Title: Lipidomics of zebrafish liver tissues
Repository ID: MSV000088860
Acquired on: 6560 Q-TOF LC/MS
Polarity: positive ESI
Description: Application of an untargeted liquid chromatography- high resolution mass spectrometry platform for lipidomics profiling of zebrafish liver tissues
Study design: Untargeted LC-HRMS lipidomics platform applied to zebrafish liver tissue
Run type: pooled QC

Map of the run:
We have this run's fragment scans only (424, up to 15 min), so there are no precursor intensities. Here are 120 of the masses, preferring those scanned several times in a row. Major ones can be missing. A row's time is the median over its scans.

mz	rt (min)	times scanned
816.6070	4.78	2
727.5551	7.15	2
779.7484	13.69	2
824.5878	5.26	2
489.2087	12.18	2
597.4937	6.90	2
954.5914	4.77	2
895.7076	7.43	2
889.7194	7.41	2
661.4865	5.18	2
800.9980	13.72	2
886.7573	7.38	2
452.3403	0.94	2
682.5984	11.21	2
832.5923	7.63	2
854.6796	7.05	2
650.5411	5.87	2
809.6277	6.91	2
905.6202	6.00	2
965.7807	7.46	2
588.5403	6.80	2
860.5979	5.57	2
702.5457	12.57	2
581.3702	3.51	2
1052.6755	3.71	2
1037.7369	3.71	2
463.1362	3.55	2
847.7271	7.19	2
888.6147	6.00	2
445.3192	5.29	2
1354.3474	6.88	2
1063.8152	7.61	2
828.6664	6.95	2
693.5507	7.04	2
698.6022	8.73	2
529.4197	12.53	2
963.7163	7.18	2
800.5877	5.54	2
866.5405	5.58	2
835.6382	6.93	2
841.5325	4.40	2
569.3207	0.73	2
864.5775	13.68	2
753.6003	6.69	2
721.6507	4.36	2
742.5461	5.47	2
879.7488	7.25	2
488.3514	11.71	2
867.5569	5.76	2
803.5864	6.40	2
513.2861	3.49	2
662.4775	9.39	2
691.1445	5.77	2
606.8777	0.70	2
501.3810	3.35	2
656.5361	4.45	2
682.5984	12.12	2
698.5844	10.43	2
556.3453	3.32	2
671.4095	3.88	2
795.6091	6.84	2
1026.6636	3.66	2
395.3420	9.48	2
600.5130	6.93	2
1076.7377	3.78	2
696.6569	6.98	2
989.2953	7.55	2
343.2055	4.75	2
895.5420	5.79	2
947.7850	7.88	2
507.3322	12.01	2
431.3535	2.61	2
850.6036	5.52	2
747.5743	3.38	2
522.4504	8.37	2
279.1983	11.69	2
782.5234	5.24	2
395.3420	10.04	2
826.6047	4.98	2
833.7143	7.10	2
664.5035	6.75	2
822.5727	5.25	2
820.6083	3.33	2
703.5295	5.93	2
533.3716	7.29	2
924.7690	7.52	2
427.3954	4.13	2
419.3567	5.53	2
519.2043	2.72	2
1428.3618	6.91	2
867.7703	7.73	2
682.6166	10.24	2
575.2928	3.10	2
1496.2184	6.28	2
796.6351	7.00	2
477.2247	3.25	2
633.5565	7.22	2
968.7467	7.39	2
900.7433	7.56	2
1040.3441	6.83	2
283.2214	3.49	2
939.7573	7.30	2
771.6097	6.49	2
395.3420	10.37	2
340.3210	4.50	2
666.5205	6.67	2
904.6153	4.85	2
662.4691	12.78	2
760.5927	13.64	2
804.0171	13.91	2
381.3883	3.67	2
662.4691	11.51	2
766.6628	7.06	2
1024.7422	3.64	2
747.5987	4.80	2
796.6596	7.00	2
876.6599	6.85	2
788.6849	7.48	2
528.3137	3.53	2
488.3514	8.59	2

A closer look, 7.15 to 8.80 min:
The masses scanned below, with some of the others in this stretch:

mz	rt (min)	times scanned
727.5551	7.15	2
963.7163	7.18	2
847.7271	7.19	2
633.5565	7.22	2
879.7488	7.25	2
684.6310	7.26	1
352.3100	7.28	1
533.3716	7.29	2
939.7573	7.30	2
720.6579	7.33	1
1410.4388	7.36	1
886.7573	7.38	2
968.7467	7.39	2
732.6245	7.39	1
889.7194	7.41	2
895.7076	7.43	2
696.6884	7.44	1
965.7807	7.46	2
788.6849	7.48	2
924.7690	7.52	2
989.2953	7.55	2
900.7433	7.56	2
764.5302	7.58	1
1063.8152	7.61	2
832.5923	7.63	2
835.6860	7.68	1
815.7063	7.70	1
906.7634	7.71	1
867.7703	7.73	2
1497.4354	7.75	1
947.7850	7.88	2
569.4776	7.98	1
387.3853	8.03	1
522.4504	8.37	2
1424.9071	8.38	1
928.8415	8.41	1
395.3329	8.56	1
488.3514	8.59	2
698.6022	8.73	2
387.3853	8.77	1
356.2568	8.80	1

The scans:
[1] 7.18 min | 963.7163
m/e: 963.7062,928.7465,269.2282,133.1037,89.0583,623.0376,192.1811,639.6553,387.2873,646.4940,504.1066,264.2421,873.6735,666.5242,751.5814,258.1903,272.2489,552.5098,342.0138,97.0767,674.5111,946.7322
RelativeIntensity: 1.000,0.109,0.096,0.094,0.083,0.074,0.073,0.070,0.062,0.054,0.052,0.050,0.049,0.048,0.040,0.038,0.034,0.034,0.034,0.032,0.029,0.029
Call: Low-mass fragments fit 97.0767 C5H9N2+. Formula: undetermined. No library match.

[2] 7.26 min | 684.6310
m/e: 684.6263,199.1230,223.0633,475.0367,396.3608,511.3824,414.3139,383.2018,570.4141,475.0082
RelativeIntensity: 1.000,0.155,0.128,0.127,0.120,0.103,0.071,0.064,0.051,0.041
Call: Ion formula probably C43H83NNaO3+. This ion alone may not settle the call.

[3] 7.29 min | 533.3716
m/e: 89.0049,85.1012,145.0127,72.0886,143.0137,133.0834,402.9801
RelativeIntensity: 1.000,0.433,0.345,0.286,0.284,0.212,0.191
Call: Ion formula probably C26H54NaO9+. This ion alone may not settle the call.

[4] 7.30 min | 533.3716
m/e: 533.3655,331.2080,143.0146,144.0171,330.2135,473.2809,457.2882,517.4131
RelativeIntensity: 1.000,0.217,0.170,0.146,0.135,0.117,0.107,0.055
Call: Ion formula probably C26H54NaO9+. This ion alone may not settle the call.

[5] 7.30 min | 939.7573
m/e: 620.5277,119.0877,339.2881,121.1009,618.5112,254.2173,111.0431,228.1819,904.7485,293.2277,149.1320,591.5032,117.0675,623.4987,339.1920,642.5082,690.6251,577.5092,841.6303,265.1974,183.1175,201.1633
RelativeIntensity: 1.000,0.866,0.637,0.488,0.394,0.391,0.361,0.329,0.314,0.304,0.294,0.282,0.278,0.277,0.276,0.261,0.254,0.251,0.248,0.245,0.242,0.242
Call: Low-mass fragments fit 149.1320 C11H17+, 121.1009 C9H13+. Formula: undetermined. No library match.

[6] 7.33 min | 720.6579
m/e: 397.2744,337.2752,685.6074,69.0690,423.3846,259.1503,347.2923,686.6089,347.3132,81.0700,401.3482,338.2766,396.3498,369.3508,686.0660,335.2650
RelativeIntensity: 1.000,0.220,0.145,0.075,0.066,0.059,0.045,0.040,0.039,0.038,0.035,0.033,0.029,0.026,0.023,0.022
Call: The fragments point to diacylglycerol: DG 18:2_24:1, C45H82O5, [M+NH4]+.
Peak assignments: 69.0690 C5H9+ | 337.2752 C21H37O3+ | 347.2923 C23H39O2+ | 423.3846 C27H51O3+

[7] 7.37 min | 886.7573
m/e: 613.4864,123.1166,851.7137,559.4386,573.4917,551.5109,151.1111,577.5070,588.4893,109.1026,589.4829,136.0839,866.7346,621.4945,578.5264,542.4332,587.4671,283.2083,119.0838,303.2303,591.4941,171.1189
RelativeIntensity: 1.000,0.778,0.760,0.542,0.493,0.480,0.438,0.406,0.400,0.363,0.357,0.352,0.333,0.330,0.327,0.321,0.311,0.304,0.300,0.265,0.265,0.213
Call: Precursor loses H2O + NH3 to 851.7137. Low-mass fragments fit 123.1166 C9H15+. Formula: undetermined. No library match.

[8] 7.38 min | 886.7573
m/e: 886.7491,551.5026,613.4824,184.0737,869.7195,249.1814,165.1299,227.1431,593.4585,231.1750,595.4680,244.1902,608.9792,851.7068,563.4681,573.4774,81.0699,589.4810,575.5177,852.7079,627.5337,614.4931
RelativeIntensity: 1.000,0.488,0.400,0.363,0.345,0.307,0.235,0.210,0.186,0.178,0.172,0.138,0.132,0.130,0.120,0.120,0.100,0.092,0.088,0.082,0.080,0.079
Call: Precursor loses NH3 to 869.7195. Low-mass fragments fit 81.0699 C6H9+. Formula: undetermined. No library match.

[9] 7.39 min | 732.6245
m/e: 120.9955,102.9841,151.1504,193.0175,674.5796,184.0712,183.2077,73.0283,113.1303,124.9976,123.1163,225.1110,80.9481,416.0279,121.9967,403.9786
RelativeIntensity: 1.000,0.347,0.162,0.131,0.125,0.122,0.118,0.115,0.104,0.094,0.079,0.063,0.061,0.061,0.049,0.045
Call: Ion C42H86NO6S+, likely [M+NH4]+ of C42H82O6S; structure open. A better scan would help confirm this.
Peak assignments: 73.0283 C3H5O2+ | 102.9841 C3H3O2S+ | 120.9955 C3H5O3S+ | 123.1163 C9H15+ | 193.0175 C6H9O5S+ | 225.1110 C12H17O4+
Ranked candidates for C42H82O6S [M+NH4]+: 0.23 octadecyl 3-(3-octadecoxy-3-oxopropyl)sulfonylpropanoate, CCCCCCCCCCCCCCCCCCOC(=O)CCS(=O)(=O)CCC(=O)OCCCCCCCCCCCCCCCCCC | 0.04 CC(C)CCCCCCCCCCCCCCCOC(=O)CCS(=O)(=O)CCC(=O)OCCCCCCCCCCCCCCCC(C)C (in silico) | 0.73 something else

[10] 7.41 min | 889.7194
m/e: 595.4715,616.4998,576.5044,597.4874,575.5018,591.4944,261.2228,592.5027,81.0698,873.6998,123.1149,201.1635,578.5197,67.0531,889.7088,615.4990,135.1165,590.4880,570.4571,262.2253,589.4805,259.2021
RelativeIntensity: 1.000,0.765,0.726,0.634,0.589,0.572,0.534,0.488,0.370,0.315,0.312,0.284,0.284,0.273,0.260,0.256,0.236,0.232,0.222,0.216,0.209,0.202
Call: Ion formula probably C57H94NO6+.

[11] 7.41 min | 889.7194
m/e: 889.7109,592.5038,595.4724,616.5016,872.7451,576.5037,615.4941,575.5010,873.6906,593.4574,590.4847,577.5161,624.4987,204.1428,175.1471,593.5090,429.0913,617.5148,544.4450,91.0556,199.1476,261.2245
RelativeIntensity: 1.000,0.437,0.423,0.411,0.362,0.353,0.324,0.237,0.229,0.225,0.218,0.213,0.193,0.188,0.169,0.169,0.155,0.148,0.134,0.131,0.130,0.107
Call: Ion formula probably C57H94NO6+. The selected precursor is its M+1 isotope peak.

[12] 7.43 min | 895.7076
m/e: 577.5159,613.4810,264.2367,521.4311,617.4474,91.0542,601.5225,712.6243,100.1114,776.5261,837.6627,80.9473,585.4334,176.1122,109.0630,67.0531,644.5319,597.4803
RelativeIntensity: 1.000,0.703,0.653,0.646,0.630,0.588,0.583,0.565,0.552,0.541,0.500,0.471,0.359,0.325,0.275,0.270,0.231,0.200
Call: Low-mass fragments fit 100.1114 C6H14N+, 91.0542 C7H7+. Possible markers: 91.0542 (benzyl or tropylium). Formula: undetermined. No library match.

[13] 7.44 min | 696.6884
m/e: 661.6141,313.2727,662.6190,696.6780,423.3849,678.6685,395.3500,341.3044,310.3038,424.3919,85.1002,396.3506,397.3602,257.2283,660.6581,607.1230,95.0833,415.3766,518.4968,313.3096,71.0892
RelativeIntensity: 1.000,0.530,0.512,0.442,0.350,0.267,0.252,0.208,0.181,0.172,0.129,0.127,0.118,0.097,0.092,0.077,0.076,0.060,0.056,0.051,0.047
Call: Precursor loses H2O to 678.6685. Low-mass fragments fit 85.1002 C6H13+. Formula: undetermined. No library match.

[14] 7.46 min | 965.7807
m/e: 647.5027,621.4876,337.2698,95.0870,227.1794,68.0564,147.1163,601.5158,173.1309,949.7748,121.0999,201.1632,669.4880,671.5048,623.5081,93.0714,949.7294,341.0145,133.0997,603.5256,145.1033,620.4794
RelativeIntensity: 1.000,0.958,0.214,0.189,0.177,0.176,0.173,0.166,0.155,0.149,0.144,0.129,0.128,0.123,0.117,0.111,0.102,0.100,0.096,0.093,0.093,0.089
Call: Low-mass fragments fit 147.1163 C11H15+. Formula: undetermined. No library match.

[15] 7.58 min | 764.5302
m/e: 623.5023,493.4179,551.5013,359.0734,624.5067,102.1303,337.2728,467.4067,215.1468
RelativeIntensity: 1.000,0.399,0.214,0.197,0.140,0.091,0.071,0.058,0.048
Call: [M+H]+ of PE 38:6, C43H74NO8P (rule-based lipid annotation).
Peak assignments: 337.2728 C21H37O3+ | 467.4067 C29H55O4+ | 551.5013 C35H67O4+ | 623.5023 C41H67O4+ (C2H8NO4P lost)

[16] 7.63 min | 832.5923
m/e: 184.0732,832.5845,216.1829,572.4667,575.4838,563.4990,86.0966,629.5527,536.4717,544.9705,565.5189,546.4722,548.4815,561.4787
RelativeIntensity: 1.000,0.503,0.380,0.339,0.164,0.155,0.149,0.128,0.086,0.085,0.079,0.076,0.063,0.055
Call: Level 3: PC 40:7 | C48H82NO8P | [M+H]+.
Peak assignments: 86.0966 C5H12N+ | 184.0732 C5H15NO4P+ | 563.4990 C36H67O4+ | 565.5189 C36H69O4+ | 572.4667 C36H62NO4+ | 832.5845 C48H83NO8P+ (precursor)

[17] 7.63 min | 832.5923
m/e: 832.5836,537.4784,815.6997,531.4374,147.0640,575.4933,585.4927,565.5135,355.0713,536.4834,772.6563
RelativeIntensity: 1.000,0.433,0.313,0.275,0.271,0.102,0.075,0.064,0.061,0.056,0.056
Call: Ion formula probably C48H83NO8P+.
Peak assignments: 147.0640 C6H11O4+ | 355.0713 C19H16O5P+ | 531.4374 C34H59O4+ | 536.4834 C37H62NO+ | 832.5836 C48H83NO8P+ (precursor)

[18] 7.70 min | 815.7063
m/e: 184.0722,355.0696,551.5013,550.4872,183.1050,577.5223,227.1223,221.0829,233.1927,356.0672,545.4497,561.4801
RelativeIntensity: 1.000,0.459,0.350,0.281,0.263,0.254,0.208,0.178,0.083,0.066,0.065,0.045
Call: Fragments are those of a sphingomyelin. Mass fits SM 42:1;O2, C47H95N2O6P, as [M+H]+.
Peak assignments: 184.0722 C5H15NO4P+

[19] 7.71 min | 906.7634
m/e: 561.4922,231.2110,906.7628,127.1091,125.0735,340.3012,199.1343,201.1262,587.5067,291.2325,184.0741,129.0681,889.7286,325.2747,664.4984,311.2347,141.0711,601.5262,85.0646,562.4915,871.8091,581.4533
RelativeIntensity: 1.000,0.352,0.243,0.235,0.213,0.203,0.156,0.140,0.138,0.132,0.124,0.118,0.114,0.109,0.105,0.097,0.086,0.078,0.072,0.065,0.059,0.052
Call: Ion formula C58H100NO6+; adduct and structure open. Likely class: Glycerolipids.
Peak assignments: 85.0646 C5H9O+ | 199.1343 C14H17N+• | 201.1262 C14H17O+ | 231.2110 C17H27+ | 291.2325 C19H31O2+ | 311.2347 C22H31O+ | 325.2747 C20H37O3+ | 340.3012 C24H38N+ | 581.4533 C38H61O4+ | 889.7286 C58H97O6+ (NH3 lost) | 906.7628 C58H100NO6+ (precursor)

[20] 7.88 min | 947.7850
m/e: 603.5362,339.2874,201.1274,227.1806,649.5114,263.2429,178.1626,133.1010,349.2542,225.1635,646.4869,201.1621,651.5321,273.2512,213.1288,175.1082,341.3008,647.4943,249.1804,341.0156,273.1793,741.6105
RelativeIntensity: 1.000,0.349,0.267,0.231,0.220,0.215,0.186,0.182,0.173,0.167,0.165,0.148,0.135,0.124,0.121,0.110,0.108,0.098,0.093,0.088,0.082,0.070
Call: Ion formula probably C60H103N2O6+. This ion alone may not settle the call.
Peak assignments: 133.1010 C10H13+ | 175.1082 C7H15N2O3+ | 201.1274 C14H17O+ | 225.1635 C17H21+ | 227.1806 C17H23+ | 249.1804 C11H25N2O4+ | 273.1793 C13H25N2O4+ | 339.2874 C21H39O3+ | 349.2542 C25H33O+ | 603.5362 C39H71O4+ | 646.4869 C38H66N2O6+• | 647.4943 C38H67N2O6+ | 649.5114 C38H69N2O6+ | 741.6105 C46H81N2O5+

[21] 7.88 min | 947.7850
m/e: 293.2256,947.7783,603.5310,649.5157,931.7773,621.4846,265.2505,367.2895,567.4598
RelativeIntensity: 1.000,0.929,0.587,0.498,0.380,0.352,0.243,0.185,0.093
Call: Ion formula probably C53H108N2O9P+.
Peak assignments: 265.2505 C18H33O+ | 603.5310 C34H71N2O6+ | 621.4846 C34H70O7P+ | 649.5157 C36H74O7P+ | 947.7783 C53H108N2O9P+ (precursor)
Ranked candidates for C53H104NO9P [M+NH4]+: 0.10 CCCCCCCCCCCCCCCC(=O)NCCOP(=O)(O)OCC(COC(=O)CCCCCCCCCCCCCCC)OC(=O)CCCCCCCCCCCCCCC | 0.90 something else

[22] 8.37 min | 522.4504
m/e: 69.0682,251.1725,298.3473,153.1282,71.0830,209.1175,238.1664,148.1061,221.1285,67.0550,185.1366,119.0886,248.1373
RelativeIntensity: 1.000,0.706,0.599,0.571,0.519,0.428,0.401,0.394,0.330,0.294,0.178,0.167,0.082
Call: Low-mass fragments fit 153.1282 C10H17O+, 67.0550 C5H7+. Formula: undetermined. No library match.

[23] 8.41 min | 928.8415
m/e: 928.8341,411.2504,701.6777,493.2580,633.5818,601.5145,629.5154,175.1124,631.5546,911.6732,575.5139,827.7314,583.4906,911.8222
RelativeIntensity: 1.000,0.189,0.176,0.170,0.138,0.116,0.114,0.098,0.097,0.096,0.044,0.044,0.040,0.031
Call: Ion formula C59H110NO6+; adduct and structure open. Likely class: Glycerolipids.
Peak assignments: 175.1124 C12H15O+ | 411.2504 C26H35O4+ | 583.4906 C35H67O6+ | 601.5145 C39H69O4+ | 629.5154 C40H69O5+ | 631.5546 C40H73NO4+• | 633.5818 C41H77O4+ | 701.6777 C47H89O3+ | 827.7314 C53H97NO5+• | 928.8341 C59H110NO6+ (precursor)

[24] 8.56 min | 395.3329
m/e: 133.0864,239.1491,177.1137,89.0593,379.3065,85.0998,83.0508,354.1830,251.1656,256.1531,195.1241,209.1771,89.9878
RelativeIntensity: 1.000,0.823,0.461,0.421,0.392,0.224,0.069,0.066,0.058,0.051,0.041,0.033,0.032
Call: Low-mass fragments fit 133.0864 C6H13O3+, 89.0593 C4H9O2+. Possible markers: 133.0864 (polyethylene glycol unit), 89.0593 (polyethylene glycol unit). Formula: undetermined. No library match.

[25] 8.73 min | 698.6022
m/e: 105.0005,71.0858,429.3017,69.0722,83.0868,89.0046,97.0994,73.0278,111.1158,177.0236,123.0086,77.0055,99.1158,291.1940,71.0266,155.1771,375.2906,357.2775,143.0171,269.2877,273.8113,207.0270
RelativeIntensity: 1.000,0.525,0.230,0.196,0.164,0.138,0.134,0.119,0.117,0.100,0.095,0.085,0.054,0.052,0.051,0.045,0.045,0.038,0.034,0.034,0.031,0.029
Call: Ion formula probably C41H80NO7+. A better scan would help confirm this. Some main peaks are unassigned, so the spectrum may be mixed.

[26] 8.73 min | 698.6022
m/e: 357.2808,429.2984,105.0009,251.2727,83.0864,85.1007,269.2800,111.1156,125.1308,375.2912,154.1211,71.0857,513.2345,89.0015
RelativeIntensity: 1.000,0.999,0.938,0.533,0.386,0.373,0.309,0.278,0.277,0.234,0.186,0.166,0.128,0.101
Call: Low-mass fragments fit 85.1007 C6H13+, 83.0864 C6H11+, 71.0857 C5H11+. Formula: undetermined. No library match.

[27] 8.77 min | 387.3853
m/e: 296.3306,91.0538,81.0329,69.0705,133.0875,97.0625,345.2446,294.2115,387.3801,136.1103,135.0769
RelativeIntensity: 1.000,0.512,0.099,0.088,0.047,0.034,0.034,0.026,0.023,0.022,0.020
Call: Low-mass fragments fit 91.0538 C7H7+, 69.0705 C5H9+. Possible markers: 91.0538 (benzyl or tropylium). Formula: undetermined. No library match.

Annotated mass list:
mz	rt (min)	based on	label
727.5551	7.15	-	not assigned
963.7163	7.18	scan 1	not assigned
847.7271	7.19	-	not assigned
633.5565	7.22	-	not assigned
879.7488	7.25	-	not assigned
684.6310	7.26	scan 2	tentatively C43H83NNaO3+
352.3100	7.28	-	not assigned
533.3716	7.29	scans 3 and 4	tentatively C26H54NaO9+
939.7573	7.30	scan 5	not assigned
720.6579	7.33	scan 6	DG 18:2_24:1, C45H82O5 [M+NH4]+
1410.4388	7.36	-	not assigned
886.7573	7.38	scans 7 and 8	not assigned
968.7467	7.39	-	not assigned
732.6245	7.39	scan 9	probably C42H82O6S [M+NH4]+
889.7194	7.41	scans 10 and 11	perhaps an isotope peak of C57H94NO6+
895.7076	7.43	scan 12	not assigned
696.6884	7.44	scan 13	not assigned
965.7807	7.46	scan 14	not assigned
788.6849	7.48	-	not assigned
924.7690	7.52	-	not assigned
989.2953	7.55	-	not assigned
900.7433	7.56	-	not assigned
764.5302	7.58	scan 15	PE 38:6, C43H74NO8P [M+H]+
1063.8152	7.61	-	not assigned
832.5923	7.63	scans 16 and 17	PC 40:7, C48H82NO8P [M+H]+
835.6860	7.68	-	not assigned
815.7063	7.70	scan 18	SM 42:1;O2, C47H95N2O6P [M+H]+
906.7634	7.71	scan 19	C58H100NO6+
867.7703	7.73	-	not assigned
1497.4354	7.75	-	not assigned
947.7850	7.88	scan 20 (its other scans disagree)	tentatively C60H103N2O6+
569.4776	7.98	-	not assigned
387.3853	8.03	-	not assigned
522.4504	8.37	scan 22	not assigned
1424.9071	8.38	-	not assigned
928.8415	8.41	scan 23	C59H110NO6+
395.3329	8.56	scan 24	not assigned
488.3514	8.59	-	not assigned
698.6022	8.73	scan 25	tentatively C41H80NO7+ (the spectrum may be mixed)
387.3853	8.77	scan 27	not assigned
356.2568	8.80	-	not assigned